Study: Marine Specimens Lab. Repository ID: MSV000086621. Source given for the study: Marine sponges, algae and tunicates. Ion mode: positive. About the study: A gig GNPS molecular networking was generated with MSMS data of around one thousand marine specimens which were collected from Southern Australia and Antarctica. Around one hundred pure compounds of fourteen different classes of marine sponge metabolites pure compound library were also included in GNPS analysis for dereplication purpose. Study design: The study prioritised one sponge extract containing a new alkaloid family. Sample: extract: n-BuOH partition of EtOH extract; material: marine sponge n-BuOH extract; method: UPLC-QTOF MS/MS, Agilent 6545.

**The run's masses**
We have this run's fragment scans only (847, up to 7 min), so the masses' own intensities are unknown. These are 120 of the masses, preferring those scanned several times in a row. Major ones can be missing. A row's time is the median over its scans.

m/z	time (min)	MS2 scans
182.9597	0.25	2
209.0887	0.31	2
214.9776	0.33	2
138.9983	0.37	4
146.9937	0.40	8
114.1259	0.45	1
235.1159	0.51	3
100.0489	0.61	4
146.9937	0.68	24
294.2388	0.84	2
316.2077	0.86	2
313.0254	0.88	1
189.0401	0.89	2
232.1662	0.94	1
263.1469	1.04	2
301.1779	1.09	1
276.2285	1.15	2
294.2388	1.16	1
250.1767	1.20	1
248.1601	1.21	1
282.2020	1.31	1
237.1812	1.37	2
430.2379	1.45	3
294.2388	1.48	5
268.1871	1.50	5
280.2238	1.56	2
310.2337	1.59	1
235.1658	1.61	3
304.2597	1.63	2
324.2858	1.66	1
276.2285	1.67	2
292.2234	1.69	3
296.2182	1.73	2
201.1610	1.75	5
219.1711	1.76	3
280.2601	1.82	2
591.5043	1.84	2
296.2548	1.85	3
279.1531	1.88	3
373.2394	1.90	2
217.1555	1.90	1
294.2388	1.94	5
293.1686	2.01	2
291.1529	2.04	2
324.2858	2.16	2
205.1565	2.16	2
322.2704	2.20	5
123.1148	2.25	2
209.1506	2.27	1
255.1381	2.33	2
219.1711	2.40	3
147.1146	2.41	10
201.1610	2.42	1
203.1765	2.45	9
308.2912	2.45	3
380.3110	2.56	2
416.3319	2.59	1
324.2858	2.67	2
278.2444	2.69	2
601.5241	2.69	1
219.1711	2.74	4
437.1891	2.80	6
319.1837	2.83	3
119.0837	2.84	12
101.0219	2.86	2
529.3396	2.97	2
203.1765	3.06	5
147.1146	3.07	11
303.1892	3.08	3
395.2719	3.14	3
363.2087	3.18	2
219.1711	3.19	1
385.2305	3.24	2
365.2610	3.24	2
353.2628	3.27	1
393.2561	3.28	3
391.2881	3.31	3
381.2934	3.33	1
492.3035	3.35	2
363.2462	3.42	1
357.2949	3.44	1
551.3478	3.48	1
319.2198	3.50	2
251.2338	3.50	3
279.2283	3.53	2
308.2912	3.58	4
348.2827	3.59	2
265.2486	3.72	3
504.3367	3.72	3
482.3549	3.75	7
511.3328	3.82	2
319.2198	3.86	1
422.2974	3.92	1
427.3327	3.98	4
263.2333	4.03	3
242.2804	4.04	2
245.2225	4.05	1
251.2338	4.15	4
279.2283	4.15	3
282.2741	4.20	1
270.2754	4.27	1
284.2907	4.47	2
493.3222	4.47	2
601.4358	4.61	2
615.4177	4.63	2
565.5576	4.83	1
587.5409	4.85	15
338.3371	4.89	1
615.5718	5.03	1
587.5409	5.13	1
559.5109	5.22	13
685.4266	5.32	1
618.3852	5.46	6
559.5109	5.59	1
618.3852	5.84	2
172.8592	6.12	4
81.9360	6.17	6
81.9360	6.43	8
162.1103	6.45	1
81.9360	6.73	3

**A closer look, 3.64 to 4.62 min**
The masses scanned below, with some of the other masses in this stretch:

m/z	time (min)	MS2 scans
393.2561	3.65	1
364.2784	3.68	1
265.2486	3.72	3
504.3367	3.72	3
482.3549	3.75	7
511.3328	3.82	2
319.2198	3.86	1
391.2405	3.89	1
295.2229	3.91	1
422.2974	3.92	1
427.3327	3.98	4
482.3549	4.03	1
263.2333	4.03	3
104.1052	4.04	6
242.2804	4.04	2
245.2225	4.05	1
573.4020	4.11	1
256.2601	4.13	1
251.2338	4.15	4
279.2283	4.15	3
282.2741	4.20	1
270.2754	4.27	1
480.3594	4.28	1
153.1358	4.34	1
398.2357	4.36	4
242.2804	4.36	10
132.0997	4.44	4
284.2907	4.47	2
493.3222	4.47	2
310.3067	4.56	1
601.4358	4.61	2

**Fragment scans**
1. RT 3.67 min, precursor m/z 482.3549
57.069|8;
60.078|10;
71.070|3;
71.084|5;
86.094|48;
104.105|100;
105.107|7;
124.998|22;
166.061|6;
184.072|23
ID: Probably LPC O-16:0, C24H52NO6P, as [M+H]+. A better scan would help confirm this. Confidence 0.85.
Annotated peaks: 184.072: C5H15NO4P+; 166.061: C5H13NO3P+; 104.105: C5H14NO+; 57.069: C4H9+

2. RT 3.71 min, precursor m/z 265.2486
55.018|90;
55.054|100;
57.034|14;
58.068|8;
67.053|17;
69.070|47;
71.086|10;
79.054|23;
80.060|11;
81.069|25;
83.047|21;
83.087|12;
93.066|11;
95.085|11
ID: Fragments with one fitting formula: 71.086 C5H11+, 57.034 C3H5O+, 55.054 C4H7+, 55.018 C3H3O+.

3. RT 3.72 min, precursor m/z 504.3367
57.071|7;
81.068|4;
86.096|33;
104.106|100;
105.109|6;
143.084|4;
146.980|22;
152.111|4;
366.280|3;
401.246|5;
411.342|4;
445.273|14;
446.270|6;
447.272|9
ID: Comes out with scan 1, and together they fit one molecule, C24H52NO6P, as [M+H]+ there and [M+Na]+ here. Tentatively the lipid LPC O-16:0 (C24H52NO6P, [M+Na]+). Confidence 0.54.
Annotated peaks: 445.273: C21H43NaO6P+; 146.980: C2H5NaO4P+; 104.106: C5H14NO+; 86.096: C5H12N+; 57.071: C4H9+

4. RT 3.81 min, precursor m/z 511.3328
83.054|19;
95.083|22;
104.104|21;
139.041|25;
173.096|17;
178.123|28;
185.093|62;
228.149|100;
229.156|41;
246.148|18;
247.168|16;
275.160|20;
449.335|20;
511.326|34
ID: No confident match or formula.

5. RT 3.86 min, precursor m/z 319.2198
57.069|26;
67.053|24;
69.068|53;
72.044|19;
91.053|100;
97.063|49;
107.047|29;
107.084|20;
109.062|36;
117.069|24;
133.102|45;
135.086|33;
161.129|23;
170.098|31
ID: Fragments with one fitting formula: 133.102 C10H13+, 72.044 C3H6NO+, 57.069 C4H9+.

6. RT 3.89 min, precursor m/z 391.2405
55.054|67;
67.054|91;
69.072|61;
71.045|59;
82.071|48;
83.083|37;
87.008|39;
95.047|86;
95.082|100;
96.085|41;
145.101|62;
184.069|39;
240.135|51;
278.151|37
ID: Fragments with one fitting formula: 87.008 C3H3O3+, 67.054 C5H7+, 55.054 C4H7+.

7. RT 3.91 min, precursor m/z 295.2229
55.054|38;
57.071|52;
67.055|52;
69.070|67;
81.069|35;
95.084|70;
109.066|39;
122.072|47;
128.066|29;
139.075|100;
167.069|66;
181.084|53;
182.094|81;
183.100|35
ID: Fragments with one fitting formula: 69.070 C5H9+, 67.055 C5H7+, 57.071 C4H9+, 55.054 C4H7+.

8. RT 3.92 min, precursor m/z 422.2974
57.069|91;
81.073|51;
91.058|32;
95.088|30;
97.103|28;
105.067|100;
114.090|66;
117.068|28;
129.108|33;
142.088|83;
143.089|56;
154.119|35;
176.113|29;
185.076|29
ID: Fragments with one fitting formula: 57.069 C4H9+.

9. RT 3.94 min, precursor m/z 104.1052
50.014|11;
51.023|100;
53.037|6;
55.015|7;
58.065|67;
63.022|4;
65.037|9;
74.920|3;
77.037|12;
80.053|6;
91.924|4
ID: Fragments with one fitting formula: 58.065 C3H8N+.

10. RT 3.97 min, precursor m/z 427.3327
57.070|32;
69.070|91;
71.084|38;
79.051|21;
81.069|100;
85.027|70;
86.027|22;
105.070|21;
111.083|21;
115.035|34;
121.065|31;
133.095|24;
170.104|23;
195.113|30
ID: Fragments with one fitting formula: 105.070 C8H9+, 69.070 C5H9+, 57.070 C4H9+.

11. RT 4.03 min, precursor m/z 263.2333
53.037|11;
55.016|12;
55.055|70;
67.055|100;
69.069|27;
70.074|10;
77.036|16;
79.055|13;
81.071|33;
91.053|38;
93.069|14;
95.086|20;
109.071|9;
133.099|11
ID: Fragments with one fitting formula: 69.069 C5H9+, 55.055 C4H7+.

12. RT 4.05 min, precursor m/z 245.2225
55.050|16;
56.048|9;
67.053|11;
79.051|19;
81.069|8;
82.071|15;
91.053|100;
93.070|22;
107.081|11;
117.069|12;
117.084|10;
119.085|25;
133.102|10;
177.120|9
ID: Fragments with one fitting formula: 56.048 C3H6N+. Ranked ion formulas (unconfirmed): C13H29N2O2+, score 0.10.

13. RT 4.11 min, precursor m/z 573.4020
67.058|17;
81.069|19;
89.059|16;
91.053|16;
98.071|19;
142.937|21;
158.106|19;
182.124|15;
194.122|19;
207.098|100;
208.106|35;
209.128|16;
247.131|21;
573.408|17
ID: Fragments with one fitting formula: 89.059 C4H9O2+. Commonly read as 89.059 (polyethylene glycol unit), though other structures fit.

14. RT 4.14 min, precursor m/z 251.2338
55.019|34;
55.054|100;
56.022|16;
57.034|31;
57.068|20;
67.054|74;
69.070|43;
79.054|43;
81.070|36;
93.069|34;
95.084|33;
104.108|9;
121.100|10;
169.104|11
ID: Composition C17H31O+; not identified further. Confidence 1.00.
Annotated peaks: 121.100: C9H13+; 93.069: C7H9+; 81.070: C6H9+; 79.054: C6H7+; 69.070: C5H9+; 67.054: C5H7+; 57.034: C3H5O+; 55.054: C4H7+; 55.019: C3H3O+
Structure candidates for C17H30O [M+H]+, most likely first: heptadeca-1,16-dien-3-one, C=CCCCCCCCCCCCCC(=O)C=C, p=0.27; heptadeca-2,12-dienal, CCCCC=CCCCCCCCCC=CC=O, p=0.06; heptadeca-5,16-dien-7-one, C=CCCCCCCCCC(=O)C=CCCCC, p=0.04; heptadeca-12,14,16-trien-6-ol, C=CC=CC=CCCCCCC(O)CCCCC, p=0.03; none of these, p=0.60

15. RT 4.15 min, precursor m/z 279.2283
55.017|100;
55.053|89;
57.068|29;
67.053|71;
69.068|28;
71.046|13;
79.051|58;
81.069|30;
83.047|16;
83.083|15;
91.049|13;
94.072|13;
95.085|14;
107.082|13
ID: Composition C18H31O2+; not identified further. Confidence 1.00.
Annotated peaks: 95.085: C7H11+; 81.069: C6H9+; 67.053: C5H7+; 57.068: C4H9+; 55.053: C4H7+; 55.017: C3H3O+

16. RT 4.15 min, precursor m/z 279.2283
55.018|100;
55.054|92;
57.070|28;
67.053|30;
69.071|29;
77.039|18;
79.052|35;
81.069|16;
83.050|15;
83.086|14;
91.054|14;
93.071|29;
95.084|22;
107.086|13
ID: Composition C18H31O2+; not identified further. Confidence 1.00.
Annotated peaks: 107.086: C8H11+; 91.054: C7H7+; 83.086: C6H11+; 83.050: C5H7O+; 81.069: C6H9+; 77.039: C6H5+; 69.071: C5H9+; 67.053: C5H7+; 57.070: C4H9+; 55.054: C4H7+; 55.018: C3H3O+

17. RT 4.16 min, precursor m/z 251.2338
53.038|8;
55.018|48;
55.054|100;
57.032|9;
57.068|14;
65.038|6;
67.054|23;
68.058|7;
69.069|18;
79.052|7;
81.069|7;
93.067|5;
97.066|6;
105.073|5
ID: Composition C17H31O+; not identified further. Confidence 1.00.
Annotated peaks: 97.066: C6H9O+; 81.069: C6H9+; 69.069: C5H9+; 67.054: C5H7+; 65.038: C5H5+; 55.054: C4H7+; 55.018: C3H3O+; 53.038: C4H5+
Structure candidates for C17H30O [M+H]+, most likely first: heptadeca-1,16-dien-3-one, C=CCCCCCCCCCCCCC(=O)C=C, p=0.28; heptadeca-2,12-dienal, CCCCC=CCCCCCCCCC=CC=O, p=0.06; heptadeca-5,16-dien-7-one, C=CCCCCCCCCC(=O)C=CCCCC, p=0.04; heptadeca-12,14,16-trien-6-ol, C=CC=CC=CCCCCCC(O)CCCCC, p=0.03; none of these, p=0.59

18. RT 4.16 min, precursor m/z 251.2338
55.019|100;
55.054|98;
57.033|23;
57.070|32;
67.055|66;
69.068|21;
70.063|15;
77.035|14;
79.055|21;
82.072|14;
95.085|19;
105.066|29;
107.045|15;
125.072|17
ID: Composition C17H31O+; not identified further. Confidence 1.00.
Annotated peaks: 95.085: C7H11+; 79.055: C6H7+; 69.068: C5H9+; 67.055: C5H7+; 57.070: C4H9+; 57.033: C3H5O+; 55.054: C4H7+; 55.019: C3H3O+
Structure candidates for C17H30O [M+H]+, most likely first: heptadeca-1,16-dien-3-one, C=CCCCCCCCCCCCCC(=O)C=C, p=0.27; heptadeca-2,12-dienal, CCCCC=CCCCCCCCCC=CC=O, p=0.06; heptadeca-5,16-dien-7-one, C=CCCCCCCCCC(=O)C=CCCCC, p=0.04; heptadeca-12,14,16-trien-6-ol, C=CC=CC=CCCCCCC(O)CCCCC, p=0.03; none of these, p=0.60

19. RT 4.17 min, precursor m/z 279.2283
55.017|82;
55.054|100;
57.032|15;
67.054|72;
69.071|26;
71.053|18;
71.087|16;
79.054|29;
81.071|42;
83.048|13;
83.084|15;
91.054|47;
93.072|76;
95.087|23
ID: Composition C18H31O2+; not identified further. Confidence 1.00.
Annotated peaks: 91.054: C7H7+; 83.084: C6H11+; 83.048: C5H7O+; 81.071: C6H9+; 79.054: C6H7+; 69.071: C5H9+; 67.054: C5H7+; 57.032: C3H5O+; 55.054: C4H7+; 55.017: C3H3O+

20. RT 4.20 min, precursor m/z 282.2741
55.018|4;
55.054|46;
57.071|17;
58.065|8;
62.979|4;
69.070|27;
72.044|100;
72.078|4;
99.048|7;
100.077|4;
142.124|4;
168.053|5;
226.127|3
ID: Fragments with one fitting formula: 72.044 C3H6NO+, 69.070 C5H9+, 58.065 C3H8N+, 57.071 C4H9+, 55.054 C4H7+.

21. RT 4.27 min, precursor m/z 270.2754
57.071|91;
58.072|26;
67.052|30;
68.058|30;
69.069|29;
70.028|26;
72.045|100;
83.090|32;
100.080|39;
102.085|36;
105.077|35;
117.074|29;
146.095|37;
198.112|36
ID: Fragments with one fitting formula: 70.028 C3H4NO+, 69.069 C5H9+, 57.071 C4H9+.

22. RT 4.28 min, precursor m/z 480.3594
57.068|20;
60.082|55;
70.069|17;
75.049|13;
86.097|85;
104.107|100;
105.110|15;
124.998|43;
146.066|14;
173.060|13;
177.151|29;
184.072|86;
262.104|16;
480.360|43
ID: Fragments with one fitting formula: 104.107 C5H14NO+, 86.097 C5H12N+, 60.082 C3H10N+. Commonly read as 104.107 (choline), though other structures fit.

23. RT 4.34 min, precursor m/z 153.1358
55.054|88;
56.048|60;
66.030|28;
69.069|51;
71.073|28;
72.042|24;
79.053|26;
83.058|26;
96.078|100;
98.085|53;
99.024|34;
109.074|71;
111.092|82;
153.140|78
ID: Fragments with one fitting formula: 69.069 C5H9+, 56.048 C3H6N+.

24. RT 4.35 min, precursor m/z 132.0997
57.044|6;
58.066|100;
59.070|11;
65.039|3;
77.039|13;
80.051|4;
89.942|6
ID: Fragments with one fitting formula: 58.066 C3H8N+, 57.044 C2H5N2+.

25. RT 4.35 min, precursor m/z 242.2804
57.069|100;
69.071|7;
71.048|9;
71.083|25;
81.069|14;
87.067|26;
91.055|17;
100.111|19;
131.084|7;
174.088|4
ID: Composition C16H36N+; not identified further. Confidence 1.00. Likely class: Organonitrogen compounds.
Annotated peaks: 100.111: C6H14N+; 69.071: C5H9+; 57.069: C4H9+

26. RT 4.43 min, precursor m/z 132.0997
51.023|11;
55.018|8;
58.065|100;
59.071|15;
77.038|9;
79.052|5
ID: Fragments with one fitting formula: 58.065 C3H8N+.

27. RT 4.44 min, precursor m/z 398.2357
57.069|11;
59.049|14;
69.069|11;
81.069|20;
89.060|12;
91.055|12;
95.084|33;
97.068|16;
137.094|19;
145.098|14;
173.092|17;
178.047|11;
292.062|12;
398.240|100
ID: Best ion formula, uncertain: C17H36NO9+. The call may need more than this one scan.

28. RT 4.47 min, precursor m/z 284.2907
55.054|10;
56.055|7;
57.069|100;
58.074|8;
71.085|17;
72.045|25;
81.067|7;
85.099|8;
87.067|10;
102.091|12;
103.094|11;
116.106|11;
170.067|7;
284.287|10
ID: Fragments with one fitting formula: 72.045 C3H6NO+, 71.085 C5H11+, 57.069 C4H9+, 55.054 C4H7+.

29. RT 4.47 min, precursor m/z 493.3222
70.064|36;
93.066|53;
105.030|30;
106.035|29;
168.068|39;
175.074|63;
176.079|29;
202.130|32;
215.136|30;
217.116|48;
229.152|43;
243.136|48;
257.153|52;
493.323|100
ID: Fragments with one fitting formula: 70.064 C4H8N+. Commonly read as 70.064 (proline immonium), though other structures fit.

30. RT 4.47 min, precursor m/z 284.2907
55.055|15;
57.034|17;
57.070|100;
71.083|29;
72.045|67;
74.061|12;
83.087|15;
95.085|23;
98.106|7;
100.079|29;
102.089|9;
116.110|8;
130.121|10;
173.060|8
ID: Fragments with one fitting formula: 72.045 C3H6NO+, 57.070 C4H9+, 57.034 C3H5O+, 55.055 C4H7+.

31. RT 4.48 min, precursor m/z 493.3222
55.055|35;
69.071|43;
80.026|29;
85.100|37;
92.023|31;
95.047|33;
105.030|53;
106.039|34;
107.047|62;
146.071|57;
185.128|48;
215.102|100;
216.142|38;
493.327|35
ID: Fragments with one fitting formula: 85.100 C6H13+, 69.071 C5H9+, 55.055 C4H7+.

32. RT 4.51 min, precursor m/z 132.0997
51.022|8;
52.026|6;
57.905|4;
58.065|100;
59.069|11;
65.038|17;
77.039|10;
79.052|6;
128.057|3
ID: Fragments with one fitting formula: 58.065 C3H8N+.

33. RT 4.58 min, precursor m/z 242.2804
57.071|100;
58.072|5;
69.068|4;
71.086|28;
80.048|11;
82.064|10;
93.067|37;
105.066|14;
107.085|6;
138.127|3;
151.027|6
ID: No annotation.

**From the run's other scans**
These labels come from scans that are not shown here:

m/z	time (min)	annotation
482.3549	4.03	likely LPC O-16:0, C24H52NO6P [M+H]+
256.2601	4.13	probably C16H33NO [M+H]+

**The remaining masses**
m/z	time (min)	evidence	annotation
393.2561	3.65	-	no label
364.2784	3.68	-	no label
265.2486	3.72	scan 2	no label
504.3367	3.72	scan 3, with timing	probably [M+Na]+ of the molecule that gives 482.3549 (likely LPC O-16:0)
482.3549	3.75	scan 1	likely LPC O-16:0, C24H52NO6P [M+H]+
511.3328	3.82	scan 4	no label
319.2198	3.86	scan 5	no label
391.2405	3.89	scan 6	no label
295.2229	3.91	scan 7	no label
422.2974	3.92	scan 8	no label
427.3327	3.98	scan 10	no label
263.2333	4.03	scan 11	no label
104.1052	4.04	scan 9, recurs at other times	no label (perhaps background, or a peak's tail)
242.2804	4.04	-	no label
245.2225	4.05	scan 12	no label
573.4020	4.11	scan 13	no label
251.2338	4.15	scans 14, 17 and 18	C17H31O+
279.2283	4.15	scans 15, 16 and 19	C18H31O2+
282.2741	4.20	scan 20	no label
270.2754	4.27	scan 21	no label
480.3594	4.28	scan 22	no label
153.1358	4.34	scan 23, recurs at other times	no label (perhaps background, or a peak's tail)
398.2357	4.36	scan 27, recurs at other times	tentatively C17H36NO9+ (perhaps background, or a peak's tail)
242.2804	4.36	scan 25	C16H36N+
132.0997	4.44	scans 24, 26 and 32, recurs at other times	no label (perhaps background, or a peak's tail)
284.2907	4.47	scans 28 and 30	no label
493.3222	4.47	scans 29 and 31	no label
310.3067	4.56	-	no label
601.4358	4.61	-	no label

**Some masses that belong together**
- At 3.75 min, 2 masses probably come from one molecule, likely LPC O-16:0 (C24H52NO6P): 482.3549 [M+H]+ and 504.3367 [M+Na]+.